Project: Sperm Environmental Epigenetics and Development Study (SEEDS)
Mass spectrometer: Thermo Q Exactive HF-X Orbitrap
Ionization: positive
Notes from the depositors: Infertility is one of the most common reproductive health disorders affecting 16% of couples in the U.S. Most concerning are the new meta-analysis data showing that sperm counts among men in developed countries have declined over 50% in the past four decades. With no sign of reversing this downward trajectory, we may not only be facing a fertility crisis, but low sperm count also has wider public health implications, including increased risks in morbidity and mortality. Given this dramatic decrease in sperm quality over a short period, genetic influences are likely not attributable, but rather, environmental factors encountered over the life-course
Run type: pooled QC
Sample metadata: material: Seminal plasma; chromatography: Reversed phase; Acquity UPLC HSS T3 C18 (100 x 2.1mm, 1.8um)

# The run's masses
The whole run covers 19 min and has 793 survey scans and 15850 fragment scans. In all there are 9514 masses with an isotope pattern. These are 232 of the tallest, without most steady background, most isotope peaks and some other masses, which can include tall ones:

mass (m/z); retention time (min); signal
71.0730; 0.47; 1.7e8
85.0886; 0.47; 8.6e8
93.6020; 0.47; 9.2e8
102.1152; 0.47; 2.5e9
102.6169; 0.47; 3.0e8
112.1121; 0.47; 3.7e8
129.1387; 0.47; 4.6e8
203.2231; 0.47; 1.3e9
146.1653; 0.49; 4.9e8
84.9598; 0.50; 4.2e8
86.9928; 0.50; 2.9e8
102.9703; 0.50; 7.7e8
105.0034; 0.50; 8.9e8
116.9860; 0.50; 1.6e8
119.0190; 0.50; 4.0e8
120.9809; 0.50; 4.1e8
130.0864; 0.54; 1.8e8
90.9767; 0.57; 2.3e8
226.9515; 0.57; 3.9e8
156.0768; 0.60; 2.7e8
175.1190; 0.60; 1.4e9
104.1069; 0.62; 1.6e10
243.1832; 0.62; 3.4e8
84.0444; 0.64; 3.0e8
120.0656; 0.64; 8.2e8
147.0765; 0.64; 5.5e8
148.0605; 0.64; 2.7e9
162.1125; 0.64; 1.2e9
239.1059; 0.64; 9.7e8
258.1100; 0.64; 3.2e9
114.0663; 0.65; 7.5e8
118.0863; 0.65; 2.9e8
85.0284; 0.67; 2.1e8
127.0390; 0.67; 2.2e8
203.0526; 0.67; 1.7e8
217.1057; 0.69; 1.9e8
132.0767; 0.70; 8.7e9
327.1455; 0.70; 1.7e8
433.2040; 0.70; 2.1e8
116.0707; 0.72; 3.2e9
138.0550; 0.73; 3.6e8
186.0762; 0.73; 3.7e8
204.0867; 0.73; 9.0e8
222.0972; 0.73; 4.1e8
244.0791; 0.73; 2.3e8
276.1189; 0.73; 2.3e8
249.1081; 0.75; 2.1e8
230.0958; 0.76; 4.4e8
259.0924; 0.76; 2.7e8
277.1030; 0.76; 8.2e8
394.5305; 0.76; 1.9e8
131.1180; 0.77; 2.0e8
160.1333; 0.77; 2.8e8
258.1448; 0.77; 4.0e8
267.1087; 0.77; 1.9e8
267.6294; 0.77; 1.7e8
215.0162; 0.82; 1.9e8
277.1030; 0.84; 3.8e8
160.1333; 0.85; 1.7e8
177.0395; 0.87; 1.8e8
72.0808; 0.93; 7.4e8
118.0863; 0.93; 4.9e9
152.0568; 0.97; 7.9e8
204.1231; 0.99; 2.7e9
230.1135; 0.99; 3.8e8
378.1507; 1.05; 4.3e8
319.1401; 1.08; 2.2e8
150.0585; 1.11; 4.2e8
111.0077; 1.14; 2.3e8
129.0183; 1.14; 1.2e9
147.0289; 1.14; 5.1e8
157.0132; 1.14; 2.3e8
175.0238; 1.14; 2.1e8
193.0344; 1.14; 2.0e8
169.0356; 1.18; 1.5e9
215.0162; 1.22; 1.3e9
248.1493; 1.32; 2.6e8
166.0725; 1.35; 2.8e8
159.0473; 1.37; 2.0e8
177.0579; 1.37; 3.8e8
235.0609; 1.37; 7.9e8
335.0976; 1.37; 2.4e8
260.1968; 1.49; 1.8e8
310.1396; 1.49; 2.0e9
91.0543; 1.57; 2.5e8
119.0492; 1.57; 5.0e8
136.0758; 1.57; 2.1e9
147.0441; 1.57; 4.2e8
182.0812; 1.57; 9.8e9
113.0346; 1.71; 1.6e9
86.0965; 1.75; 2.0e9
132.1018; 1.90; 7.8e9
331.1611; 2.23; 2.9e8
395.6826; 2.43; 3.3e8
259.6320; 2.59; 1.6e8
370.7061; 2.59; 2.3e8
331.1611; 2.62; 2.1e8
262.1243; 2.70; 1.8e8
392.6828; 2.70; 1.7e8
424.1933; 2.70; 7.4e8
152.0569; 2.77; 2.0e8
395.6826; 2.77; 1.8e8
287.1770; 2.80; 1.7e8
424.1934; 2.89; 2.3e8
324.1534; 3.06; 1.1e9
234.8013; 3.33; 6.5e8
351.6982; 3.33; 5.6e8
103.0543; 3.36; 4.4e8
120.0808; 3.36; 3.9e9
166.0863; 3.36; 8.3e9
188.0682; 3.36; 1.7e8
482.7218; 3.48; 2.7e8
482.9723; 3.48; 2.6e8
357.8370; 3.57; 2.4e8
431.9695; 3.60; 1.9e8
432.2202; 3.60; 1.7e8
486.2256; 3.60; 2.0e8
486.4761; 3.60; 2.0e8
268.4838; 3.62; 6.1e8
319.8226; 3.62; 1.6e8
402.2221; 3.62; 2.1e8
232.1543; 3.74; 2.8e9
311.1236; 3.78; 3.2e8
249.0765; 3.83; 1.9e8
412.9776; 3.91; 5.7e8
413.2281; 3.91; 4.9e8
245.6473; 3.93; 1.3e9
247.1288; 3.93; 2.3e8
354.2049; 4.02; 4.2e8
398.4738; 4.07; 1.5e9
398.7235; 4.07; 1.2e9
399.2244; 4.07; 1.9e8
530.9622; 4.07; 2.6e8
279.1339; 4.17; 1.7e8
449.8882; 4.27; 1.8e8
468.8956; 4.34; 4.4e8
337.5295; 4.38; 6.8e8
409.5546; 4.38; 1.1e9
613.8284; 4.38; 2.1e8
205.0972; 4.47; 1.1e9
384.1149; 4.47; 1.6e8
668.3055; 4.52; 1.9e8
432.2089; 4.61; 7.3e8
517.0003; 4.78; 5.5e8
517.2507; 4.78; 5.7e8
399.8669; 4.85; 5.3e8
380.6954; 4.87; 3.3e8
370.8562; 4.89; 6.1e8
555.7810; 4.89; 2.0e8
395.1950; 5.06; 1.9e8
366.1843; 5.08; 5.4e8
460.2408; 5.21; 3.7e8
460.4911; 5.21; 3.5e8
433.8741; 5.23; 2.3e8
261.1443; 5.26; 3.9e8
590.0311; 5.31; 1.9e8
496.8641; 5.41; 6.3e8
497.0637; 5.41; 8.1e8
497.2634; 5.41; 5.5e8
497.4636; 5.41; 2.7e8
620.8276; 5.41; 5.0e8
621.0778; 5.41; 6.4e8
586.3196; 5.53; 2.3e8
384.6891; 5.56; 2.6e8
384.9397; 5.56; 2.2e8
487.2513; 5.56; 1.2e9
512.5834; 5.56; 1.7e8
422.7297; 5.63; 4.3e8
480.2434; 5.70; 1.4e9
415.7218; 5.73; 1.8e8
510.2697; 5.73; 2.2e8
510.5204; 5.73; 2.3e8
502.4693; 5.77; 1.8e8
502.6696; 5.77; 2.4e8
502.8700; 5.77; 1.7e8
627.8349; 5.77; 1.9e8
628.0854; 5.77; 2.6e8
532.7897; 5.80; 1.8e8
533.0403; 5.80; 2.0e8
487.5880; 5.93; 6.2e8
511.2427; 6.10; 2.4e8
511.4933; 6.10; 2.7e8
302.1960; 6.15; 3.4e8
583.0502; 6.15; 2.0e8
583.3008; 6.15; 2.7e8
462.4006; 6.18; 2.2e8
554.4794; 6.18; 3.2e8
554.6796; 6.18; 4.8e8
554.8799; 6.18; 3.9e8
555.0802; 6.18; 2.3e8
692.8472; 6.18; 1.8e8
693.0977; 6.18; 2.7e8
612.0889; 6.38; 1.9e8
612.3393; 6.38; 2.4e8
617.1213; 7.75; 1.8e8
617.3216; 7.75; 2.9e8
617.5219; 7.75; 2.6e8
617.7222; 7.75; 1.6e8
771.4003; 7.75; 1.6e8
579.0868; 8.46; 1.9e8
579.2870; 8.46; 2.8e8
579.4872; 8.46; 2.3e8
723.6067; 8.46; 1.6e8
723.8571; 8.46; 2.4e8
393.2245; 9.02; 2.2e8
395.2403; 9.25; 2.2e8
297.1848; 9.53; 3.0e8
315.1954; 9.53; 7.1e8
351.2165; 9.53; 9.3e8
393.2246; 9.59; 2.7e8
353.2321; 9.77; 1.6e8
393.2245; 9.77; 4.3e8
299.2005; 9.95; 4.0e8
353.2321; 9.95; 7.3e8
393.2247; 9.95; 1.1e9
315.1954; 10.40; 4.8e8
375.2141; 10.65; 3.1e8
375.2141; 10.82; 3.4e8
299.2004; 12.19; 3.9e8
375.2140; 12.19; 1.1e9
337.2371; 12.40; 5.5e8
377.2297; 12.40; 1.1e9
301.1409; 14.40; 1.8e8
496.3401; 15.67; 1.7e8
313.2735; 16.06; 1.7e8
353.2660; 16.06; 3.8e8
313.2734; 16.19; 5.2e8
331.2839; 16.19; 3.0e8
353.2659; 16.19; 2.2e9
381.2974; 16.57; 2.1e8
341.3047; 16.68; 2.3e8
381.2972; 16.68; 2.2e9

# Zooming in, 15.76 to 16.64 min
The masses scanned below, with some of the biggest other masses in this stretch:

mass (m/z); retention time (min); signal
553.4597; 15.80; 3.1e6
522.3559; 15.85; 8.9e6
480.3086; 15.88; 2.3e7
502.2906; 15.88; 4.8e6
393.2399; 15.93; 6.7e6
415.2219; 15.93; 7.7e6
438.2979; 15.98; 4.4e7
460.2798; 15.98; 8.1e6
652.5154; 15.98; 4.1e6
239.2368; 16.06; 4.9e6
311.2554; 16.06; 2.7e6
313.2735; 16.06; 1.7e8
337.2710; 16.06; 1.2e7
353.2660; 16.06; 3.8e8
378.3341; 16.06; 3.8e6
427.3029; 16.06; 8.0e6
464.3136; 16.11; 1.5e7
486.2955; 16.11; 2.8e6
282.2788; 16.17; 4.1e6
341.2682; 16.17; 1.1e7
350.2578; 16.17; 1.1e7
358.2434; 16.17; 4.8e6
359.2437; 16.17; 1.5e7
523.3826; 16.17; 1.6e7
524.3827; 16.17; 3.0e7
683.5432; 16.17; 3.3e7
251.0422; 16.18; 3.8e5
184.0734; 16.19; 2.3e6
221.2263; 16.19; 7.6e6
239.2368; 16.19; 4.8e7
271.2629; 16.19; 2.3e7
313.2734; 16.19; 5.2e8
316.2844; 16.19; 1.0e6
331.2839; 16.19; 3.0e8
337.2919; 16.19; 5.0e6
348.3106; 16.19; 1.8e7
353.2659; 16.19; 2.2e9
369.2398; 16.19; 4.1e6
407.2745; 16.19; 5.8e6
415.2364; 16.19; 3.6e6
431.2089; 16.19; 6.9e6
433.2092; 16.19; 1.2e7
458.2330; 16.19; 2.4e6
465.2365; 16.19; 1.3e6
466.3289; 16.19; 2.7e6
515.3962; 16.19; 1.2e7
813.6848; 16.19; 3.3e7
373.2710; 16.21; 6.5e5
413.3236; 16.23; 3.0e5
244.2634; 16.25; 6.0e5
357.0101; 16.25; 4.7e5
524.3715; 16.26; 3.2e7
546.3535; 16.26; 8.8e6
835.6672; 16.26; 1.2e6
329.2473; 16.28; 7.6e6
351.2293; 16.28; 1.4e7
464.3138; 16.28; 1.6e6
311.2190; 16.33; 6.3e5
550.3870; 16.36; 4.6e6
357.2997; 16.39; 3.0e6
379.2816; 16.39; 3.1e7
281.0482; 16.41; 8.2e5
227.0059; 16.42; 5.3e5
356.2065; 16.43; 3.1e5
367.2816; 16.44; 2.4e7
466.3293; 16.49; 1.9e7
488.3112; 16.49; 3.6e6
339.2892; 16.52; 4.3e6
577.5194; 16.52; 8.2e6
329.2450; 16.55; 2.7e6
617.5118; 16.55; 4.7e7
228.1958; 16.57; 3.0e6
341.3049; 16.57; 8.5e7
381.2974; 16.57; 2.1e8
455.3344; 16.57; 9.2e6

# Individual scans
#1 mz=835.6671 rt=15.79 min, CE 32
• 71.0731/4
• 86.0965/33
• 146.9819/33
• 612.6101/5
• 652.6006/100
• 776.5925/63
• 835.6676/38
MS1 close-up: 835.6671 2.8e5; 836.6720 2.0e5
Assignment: Lipid SM 42:2;O2 (C47H93N2O6P, [M+Na]+); chains and positions are not fixed.
Peaks:
  86.0965 = C5H12N+
  146.9819 = C2H5NaO4P+
  612.6101 = C42H78NO+
  652.6006 = C42H79NNaO2+ (loss of C5H14NO4P)
  776.5925 = C44H84NNaO6P+ (loss of C3H9N)
  835.6676 = precursor

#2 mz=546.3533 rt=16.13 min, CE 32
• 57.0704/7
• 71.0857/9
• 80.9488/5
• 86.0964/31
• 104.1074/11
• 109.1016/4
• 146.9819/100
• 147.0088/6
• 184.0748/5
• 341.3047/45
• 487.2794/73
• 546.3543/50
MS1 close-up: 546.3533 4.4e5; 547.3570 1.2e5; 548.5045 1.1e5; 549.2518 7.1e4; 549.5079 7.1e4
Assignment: Likely formula C26H54NO7P ([M+Na]+, ion C26H54NNaO7P+). Class: Glycerophospholipids.
Peaks:
  57.0704 = C4H9+
  71.0857 = C5H11+
  86.0964 = C5H12N+
  104.1074 = C5H14NO+
  109.1016 = C8H13+
  146.9819 = C2H5NaO4P+
  341.3047 = C21H41O3+
  487.2794 = C23H45NaO7P+ (loss of C3H9N)
  546.3543 = precursor

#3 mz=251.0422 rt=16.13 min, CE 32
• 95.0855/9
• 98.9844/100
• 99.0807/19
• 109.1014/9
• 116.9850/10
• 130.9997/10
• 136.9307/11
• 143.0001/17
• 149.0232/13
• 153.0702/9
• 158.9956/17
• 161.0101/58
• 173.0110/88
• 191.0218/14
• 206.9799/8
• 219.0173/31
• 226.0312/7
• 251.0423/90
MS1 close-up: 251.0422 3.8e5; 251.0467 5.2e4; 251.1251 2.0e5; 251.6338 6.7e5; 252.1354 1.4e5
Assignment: Likely metal adduct ion. The spectrum may be mixed.

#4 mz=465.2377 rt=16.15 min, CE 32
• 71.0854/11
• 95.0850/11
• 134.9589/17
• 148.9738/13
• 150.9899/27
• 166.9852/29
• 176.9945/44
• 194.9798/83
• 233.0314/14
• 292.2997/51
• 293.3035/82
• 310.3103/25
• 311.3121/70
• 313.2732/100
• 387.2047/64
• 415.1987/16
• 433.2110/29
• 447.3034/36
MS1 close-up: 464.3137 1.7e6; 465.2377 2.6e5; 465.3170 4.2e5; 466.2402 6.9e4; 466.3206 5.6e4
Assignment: By mass alone: 71.0854 C5H11+. Formula: undetermined. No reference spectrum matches. The spectrum may be mixed.

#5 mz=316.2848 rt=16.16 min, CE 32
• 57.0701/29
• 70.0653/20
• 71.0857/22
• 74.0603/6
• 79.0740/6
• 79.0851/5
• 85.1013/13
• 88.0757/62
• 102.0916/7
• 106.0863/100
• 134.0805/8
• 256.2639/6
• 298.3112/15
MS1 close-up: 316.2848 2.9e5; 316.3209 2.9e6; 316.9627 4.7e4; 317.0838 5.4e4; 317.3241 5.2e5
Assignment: Likely formula C18H37NO3 ([M+H]+, ion C18H38NO3+). The spectrum may be mixed.
Peaks:
  57.0701 = C4H9+
  70.0653 = C4H8N+
  71.0857 = C5H11+
  74.0603 = C3H8NO+
  85.1013 = C6H13+
  88.0757 = C4H10NO+
  102.0916 = C5H12NO+
  106.0863 = C4H12NO2+
  134.0805 = C5H12NO3+ (loss of C13H26)
  256.2639 = C16H34NO+ (loss of C2H4O2)
Possible structures for C18H37NO3 [M+H]+ (probability):
  0.25 N,N-bis(2-hydroxyethyl)tetradecanamide, CCCCCCCCCCCCCC(=O)N(CCO)CCO
  0.75 none of these

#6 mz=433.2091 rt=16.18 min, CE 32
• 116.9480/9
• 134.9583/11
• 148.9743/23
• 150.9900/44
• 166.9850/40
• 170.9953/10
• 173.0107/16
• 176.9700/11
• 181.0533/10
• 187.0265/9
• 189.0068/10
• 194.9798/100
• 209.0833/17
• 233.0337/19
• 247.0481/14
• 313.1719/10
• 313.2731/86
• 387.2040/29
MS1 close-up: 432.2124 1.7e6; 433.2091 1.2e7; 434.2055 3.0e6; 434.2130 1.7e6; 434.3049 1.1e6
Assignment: Mass differences fit CH2O2 to 387.2040. Formula: undetermined. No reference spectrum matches.

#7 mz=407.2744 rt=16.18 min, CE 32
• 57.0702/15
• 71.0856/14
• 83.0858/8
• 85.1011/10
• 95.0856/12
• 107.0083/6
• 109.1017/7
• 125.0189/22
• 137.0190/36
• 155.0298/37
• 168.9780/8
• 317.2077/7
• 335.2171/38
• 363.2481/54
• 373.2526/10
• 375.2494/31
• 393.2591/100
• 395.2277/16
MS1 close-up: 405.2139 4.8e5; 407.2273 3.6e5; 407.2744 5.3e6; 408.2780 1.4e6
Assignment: Mass differences fit CH4O to 375.2494. By mass alone: 109.1017 C8H13+, 95.0856 C7H11+, 85.1011 C6H13+, 83.0858 C6H11+, 71.0856 C5H11+, 57.0702 C4H9+. Candidate ion formulas, none certain: C19H39N2O7+, score 0.16. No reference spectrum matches.

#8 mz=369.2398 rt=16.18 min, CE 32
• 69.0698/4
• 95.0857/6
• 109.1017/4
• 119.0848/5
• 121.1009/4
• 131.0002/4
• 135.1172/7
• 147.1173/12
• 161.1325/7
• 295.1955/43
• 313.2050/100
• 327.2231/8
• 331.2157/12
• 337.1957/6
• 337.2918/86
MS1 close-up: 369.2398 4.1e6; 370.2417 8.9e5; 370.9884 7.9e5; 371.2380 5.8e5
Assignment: Ion formula C22H34NaO3+; adduct and structure open. A better scan would help confirm this. Much of the strong signal is not assigned to this ion.

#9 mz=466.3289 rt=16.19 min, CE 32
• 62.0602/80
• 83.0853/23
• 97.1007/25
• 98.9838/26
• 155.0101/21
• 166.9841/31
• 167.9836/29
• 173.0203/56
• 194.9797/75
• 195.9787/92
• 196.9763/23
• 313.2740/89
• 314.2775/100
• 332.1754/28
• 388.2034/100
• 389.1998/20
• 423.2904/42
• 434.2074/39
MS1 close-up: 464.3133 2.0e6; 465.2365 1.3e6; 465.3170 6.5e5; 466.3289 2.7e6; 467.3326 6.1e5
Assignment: Ion formula C23H49NO6P+; adduct and structure open. A better scan would help confirm this.

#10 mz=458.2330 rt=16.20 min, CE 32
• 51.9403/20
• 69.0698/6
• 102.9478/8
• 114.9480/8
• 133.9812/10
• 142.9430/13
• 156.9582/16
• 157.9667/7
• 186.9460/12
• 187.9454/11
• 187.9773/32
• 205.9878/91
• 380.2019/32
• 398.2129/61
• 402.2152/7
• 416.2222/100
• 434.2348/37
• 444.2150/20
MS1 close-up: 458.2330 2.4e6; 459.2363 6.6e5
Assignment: Mass differences fit C2H2O to 416.2222, C2H4O2 to 398.2129. By mass alone: 69.0698 C5H9+. Formula: undetermined. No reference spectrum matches.

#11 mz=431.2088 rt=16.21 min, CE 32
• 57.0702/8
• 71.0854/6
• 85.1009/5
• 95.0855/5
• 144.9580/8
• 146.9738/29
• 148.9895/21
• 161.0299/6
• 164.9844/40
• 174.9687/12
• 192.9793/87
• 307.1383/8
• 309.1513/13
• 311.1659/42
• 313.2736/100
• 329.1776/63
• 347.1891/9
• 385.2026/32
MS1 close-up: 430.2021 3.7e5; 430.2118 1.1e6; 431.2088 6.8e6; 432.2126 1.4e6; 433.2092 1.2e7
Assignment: Mass differences fit CH2O2 to 385.2026. By mass alone: 71.0854 C5H11+, 57.0702 C4H9+. Candidate ion formulas, none certain: C19H38NaO5P2+, score 0.09. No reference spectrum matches.

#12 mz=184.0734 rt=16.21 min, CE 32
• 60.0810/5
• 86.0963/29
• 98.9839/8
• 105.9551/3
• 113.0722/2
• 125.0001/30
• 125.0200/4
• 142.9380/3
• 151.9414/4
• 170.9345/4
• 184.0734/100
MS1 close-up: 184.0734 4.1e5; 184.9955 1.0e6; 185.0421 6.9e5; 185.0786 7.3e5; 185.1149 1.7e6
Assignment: Mass differences fit C3H9N to 125.0001, H3PO4 to 86.0963. By mass alone: 86.0963 C5H12N+, 60.0810 C3H10N+. Formula: undetermined. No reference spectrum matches.

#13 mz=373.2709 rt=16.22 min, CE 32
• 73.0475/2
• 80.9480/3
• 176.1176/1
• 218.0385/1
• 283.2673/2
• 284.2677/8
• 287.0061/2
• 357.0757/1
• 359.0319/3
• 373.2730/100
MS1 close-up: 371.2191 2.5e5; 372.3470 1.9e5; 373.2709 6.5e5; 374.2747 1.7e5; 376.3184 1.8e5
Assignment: Likely siloxane background ion.

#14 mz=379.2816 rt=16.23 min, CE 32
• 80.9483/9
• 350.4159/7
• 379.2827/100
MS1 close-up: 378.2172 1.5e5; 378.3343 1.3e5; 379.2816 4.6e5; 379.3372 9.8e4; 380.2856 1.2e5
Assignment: Ion formula C21H40NaO4+; adduct and structure open. This ion alone may not settle the call.

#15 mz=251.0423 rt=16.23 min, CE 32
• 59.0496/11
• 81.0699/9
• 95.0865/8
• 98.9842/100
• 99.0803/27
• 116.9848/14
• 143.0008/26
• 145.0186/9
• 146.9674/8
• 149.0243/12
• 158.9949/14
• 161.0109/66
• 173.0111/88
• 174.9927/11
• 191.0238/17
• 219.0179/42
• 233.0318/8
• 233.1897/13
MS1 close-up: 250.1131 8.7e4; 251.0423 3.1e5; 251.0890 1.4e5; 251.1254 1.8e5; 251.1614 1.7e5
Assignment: Likely metal adduct ion. The spectrum may be mixed.

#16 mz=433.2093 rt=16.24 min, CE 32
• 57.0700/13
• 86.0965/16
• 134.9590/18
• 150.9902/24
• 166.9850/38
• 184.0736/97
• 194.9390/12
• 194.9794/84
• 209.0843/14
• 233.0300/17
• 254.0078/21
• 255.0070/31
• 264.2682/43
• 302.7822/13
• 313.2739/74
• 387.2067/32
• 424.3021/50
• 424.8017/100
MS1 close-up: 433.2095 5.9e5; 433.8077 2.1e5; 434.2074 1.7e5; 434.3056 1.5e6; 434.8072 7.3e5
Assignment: By mass alone: 86.0965 C5H12N+, 57.0700 C4H9+. Formula: undetermined. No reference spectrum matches.

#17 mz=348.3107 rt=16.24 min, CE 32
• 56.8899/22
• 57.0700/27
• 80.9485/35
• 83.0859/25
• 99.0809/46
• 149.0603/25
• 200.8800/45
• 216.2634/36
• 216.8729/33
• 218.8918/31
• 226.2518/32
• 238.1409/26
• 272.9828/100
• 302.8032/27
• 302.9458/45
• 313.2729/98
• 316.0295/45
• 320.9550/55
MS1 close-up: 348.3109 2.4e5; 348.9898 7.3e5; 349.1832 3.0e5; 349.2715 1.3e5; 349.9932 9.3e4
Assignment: Tentative composition C19H42NO4+. Much of the strong signal is not assigned to this ion. The spectrum may be mixed.

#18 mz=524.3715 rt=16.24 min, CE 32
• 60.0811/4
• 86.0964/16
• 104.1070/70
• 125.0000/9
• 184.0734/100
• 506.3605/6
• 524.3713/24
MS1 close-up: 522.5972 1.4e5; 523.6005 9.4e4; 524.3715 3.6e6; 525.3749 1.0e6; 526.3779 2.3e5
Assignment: Appears at about the same time as scan 2, and together they fit one molecule, C26H54NO7P, as [M+Na]+ there and [M+H]+ here. Level 3: LPC 18:0 | C26H54NO7P | [M+H]+. The spectrum gives chain length, not branching or attachment site.
Peaks:
  60.0811 = C3H10N+
  86.0964 = C5H12N+
  104.1070 = C5H14NO+
  125.0000 = C2H6O4P+
  184.0734 = C5H15NO4P+
  506.3605 = C26H53NO6P+ (loss of H2O)
  524.3713 = precursor

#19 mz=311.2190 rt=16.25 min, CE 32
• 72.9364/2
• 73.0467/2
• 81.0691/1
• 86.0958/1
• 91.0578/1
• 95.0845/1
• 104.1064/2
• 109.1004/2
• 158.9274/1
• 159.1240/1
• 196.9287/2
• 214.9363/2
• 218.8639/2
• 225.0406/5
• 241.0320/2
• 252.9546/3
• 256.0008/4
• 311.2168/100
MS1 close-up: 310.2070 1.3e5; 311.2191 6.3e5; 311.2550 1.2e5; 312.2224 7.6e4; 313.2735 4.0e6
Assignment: Likely siloxane background ion. A better scan would help confirm this.

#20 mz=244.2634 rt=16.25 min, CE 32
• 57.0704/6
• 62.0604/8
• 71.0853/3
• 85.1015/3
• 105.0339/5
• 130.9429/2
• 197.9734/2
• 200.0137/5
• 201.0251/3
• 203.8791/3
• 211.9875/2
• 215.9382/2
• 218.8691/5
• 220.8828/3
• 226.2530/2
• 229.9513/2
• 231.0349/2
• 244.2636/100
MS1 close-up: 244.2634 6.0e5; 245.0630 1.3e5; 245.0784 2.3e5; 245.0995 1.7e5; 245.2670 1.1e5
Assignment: Likely formula C15H33NO ([M+H]+, ion C15H34NO+).

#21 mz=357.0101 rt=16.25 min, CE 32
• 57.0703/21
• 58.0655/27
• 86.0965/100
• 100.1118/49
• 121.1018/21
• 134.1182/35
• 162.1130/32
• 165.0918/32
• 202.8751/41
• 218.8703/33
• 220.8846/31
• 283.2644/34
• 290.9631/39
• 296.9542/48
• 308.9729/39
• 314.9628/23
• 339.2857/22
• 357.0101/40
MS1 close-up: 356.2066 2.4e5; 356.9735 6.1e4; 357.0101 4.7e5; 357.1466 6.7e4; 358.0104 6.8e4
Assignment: Likely inorganic or metal-containing ion.

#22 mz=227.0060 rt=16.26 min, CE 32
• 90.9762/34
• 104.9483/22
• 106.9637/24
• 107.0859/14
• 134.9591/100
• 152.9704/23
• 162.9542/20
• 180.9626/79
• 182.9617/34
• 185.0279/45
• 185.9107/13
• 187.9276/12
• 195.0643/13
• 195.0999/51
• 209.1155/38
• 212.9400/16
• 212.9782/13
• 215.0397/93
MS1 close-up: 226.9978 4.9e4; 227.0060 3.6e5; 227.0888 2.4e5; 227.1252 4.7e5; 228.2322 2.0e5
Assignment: Probably not a sample metabolite as such: nickel adduct ion, NiC6H12NO3Na+. The spectrum may be mixed.

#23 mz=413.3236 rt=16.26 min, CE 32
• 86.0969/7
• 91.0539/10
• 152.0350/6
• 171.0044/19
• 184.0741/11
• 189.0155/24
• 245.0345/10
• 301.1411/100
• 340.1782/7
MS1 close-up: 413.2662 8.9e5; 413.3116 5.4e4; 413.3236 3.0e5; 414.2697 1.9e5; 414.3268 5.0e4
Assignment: By mass alone: 91.0539 C7H7+, 86.0969 C5H12N+. Formula: undetermined. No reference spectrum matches. The spectrum may be mixed.

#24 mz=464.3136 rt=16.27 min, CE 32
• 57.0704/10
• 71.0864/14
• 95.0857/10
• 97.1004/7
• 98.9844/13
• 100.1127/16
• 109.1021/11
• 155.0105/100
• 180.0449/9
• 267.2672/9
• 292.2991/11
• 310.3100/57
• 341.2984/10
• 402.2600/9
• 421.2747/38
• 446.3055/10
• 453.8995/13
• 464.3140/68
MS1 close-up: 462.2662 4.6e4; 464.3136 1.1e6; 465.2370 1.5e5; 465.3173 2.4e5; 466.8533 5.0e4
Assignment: Likely formula C23H46NO6P ([M+H]+, ion C23H47NO6P+). Class: Glycerophospholipids.
Peaks:
  57.0704 = C4H9+
  71.0864 = C5H11+
  95.0857 = C7H11+
  97.1004 = C7H13+
  98.9844 = H4O4P+
  100.1127 = C6H14N+
  109.1021 = C8H13+
  155.0105 = C3H8O5P+
  292.2991 = C20H38N+ (loss of C3H9O6P)
  310.3100 = C20H40NO+ (loss of C3H7O5P)
  464.3140 = precursor

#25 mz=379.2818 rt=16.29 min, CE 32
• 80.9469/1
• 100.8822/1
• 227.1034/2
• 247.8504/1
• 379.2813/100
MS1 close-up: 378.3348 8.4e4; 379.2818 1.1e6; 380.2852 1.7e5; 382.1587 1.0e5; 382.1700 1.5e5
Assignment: Ion formula C21H40NaO4+; adduct and structure open. This ion alone may not settle the call.

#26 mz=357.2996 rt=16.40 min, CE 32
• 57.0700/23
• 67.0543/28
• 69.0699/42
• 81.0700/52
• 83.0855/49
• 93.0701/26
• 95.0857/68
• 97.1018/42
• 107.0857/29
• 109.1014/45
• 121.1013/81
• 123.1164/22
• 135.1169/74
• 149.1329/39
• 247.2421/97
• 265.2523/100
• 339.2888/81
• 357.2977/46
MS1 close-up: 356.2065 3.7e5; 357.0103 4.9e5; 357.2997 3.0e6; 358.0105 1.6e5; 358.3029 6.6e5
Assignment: MG 18:1, C21H40O4, [M+H]+ (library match). The chain is known only by its carbons and double bonds. Class: monoacylglycerol.
Peaks:
  57.0700 = C4H9+
  67.0543 = C5H7+
  69.0699 = C5H9+
  81.0700 = C6H9+
  83.0855 = C6H11+
  93.0701 = C7H9+
  95.0857 = C7H11+
  97.1018 = C7H13+
  107.0857 = C8H11+
  109.1014 = C8H13+
  121.1013 = C9H13+
  123.1164 = C9H15+
  135.1169 = C10H15+
  149.1329 = C11H17+
  247.2421 = C18H31+
  265.2523 = C18H33O+ (loss of C3H8O3)
  339.2888 = C21H39O3+ (loss of H2O)
  357.2977 = precursor

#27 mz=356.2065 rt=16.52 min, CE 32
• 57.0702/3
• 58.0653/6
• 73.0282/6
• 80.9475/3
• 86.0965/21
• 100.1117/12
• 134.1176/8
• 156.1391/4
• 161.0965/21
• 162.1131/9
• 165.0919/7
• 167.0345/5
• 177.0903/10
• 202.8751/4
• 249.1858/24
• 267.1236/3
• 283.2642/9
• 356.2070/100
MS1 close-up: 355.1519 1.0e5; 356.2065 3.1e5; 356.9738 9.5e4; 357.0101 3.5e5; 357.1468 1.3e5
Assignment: Candidate ion formulas, none certain: C18H30NO6+, score 0.74. Assuming C18H30NO6+: fragment formulas: 267.1236 C14H19O5+, 249.1858 C16H25O2+, 177.0903 C11H13O2+, 167.0345 C8H7O4+, 165.0919 C10H13O2+, 162.1131 C7H16NO3+, 161.0965 C11H13O+, 156.1391 C9H18NO+, 73.0282 C3H5O2+, 57.0702 C4H9+. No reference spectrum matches.

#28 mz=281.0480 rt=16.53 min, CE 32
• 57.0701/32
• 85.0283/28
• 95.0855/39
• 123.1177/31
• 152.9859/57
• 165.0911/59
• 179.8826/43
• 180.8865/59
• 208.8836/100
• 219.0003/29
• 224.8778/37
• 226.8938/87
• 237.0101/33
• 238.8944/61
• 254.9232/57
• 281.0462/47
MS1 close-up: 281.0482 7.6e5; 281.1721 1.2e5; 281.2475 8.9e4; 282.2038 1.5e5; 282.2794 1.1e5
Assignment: Likely inorganic or metal-containing ion. A better scan would help confirm this.

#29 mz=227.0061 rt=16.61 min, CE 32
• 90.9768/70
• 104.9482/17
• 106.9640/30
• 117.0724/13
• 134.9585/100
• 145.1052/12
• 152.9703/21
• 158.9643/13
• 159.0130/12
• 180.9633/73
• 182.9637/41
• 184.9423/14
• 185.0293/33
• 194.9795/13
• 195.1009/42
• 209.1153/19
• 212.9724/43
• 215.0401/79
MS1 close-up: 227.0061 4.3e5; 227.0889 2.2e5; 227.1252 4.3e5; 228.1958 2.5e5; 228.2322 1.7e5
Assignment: Probably not a sample metabolite as such: nickel adduct ion, NiC6H12NO3Na+. The spectrum may be mixed.

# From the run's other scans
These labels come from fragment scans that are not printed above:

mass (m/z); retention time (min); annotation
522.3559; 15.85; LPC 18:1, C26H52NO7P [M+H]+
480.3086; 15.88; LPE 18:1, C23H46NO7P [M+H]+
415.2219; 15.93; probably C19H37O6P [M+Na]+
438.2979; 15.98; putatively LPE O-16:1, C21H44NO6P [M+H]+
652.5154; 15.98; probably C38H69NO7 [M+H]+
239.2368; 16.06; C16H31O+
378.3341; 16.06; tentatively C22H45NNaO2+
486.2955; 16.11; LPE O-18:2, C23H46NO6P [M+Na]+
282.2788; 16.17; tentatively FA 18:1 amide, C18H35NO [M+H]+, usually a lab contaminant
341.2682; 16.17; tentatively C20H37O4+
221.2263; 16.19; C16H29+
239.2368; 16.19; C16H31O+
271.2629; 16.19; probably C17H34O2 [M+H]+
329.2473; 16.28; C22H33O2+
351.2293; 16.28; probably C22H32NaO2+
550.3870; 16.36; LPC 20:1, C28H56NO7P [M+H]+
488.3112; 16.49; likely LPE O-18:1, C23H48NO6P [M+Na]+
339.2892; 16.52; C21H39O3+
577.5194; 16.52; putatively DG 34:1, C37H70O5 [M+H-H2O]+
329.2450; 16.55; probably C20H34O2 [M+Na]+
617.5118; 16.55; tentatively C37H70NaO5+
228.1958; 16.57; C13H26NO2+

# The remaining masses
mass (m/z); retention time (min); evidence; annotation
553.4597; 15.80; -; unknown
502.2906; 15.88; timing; probably [M+Na]+ of the molecule that gives 480.3086 (LPE 18:1)
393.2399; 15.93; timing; probably [M+H]+ of the molecule that gives 415.2219 (C19H37O6P)
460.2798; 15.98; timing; probably [M+Na]+ of the molecule that gives 438.2979 (putatively LPE O-16:1)
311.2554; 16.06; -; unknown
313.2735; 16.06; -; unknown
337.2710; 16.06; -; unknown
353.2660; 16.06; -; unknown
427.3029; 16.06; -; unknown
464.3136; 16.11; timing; probably [M+H]+ of the molecule that gives 486.2955 (LPE O-18:2)
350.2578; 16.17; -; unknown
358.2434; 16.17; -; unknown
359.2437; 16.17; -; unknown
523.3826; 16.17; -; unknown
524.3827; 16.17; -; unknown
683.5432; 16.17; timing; probably [2M+Na]+ of the molecule that gives 348.3106 (tentatively C19H38O4)
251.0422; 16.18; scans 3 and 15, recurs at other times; probably a metal adduct ion (perhaps background, or a peak's tail)
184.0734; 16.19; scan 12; unknown
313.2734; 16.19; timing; probably [M+H-H2O]+ of the molecule that gives 348.3106 (tentatively C19H38O4)
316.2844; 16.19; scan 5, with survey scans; probably an isotope peak of 313.2734, and not the ion that its scan alone suggests
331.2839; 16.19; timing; probably [M+H]+ of the molecule that gives 348.3106 (tentatively C19H38O4)
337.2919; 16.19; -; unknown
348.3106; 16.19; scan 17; tentatively C19H42NO4+ (the spectrum may be mixed), which with 331.2839, 353.2659, 313.2734 and 683.5432 fits [M+NH4]+ of C19H38O4
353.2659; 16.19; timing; probably [M+Na]+ of the molecule that gives 348.3106 (tentatively C19H38O4)
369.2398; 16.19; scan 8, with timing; probably C22H34NaO3+ (the spectrum may be mixed), though it may just be [M+K]+ of the molecule that gives 348.3106 (tentatively C19H38O4)
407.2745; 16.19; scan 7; unknown
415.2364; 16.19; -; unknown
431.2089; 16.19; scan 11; unknown
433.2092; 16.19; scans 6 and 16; unknown
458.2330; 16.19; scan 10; unknown
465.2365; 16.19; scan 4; unknown
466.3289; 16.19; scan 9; probably C23H49NO6P+
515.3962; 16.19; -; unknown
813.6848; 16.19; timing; probably [M+H]+ of the molecule that gives 835.6672 (SM 42:2;O2)
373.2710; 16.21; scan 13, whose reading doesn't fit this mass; unknown
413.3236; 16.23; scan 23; unknown
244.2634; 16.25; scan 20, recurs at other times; probably C15H33NO [M+H]+ (perhaps background, or a peak's tail)
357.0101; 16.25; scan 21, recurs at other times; probably an inorganic or metal-containing ion (perhaps background, or a peak's tail)
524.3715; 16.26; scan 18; LPC 18:0, C26H54NO7P [M+H]+
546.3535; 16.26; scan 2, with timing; probably [M+Na]+ of the molecule that gives 524.3715 (LPC 18:0)
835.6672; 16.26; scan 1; SM 42:2;O2, C47H93N2O6P [M+Na]+
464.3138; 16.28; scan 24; probably C23H46NO6P [M+H]+
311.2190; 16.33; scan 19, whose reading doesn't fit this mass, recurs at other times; unknown (perhaps background, or a peak's tail)
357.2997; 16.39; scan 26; putatively MG 18:1, C21H40O4 [M+H]+
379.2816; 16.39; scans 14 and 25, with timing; probably [M+Na]+ of the molecule that gives 357.2997 (putatively MG 18:1)
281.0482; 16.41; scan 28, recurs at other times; probably an inorganic or metal-containing ion (perhaps background, or a peak's tail)
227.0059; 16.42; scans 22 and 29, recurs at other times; probably a nickel adduct ion (perhaps background, or a peak's tail)
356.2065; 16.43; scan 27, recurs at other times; unknown (perhaps background, or a peak's tail)
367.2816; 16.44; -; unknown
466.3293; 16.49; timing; probably [M+H]+ of the molecule that gives 488.3112 (likely LPE O-18:1)
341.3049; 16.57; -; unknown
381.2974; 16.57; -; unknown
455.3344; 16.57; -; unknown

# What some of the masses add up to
- At 15.88 min, 2 masses probably come from one molecule, LPE 18:1 (C23H46NO7P): 480.3086 [M+H]+ and 502.2906 [M+Na]+.
- At 15.93 min, 2 masses probably come from one molecule, C19H37O6P: 415.2219 [M+Na]+ and 393.2399 [M+H]+.
- At 15.98 min, 2 masses probably come from one molecule, putatively LPE O-16:1 (C21H44NO6P): 438.2979 [M+H]+ and 460.2798 [M+Na]+.
- At 16.11 min, 2 masses probably come from one molecule, LPE O-18:2 (C23H46NO6P): 486.2955 [M+Na]+ and 464.3136 [M+H]+.
- At 16.19 min, 5 masses probably come from one molecule, C19H38O4: 348.3106 [M+NH4]+, 331.2839 [M+H]+, 353.2659 [M+Na]+, 313.2734 [M+H-H2O]+ and 683.5432 [2M+Na]+.
- At 16.26 min, 2 masses probably come from one molecule, LPC 18:0 (C26H54NO7P): 524.3715 [M+H]+ and 546.3535 [M+Na]+.
- At 16.26 min, 2 masses probably come from one molecule, SM 42:2;O2 (C47H93N2O6P): 835.6672 [M+Na]+ and 813.6848 [M+H]+.
- At 16.39 min, 2 masses probably come from one molecule, putatively MG 18:1 (C21H40O4): 357.2997 [M+H]+ and 379.2816 [M+Na]+.
- At 16.49 min, 2 masses probably come from one molecule, likely LPE O-18:1 (C23H48NO6P): 488.3112 [M+Na]+ and 466.3293 [M+H]+.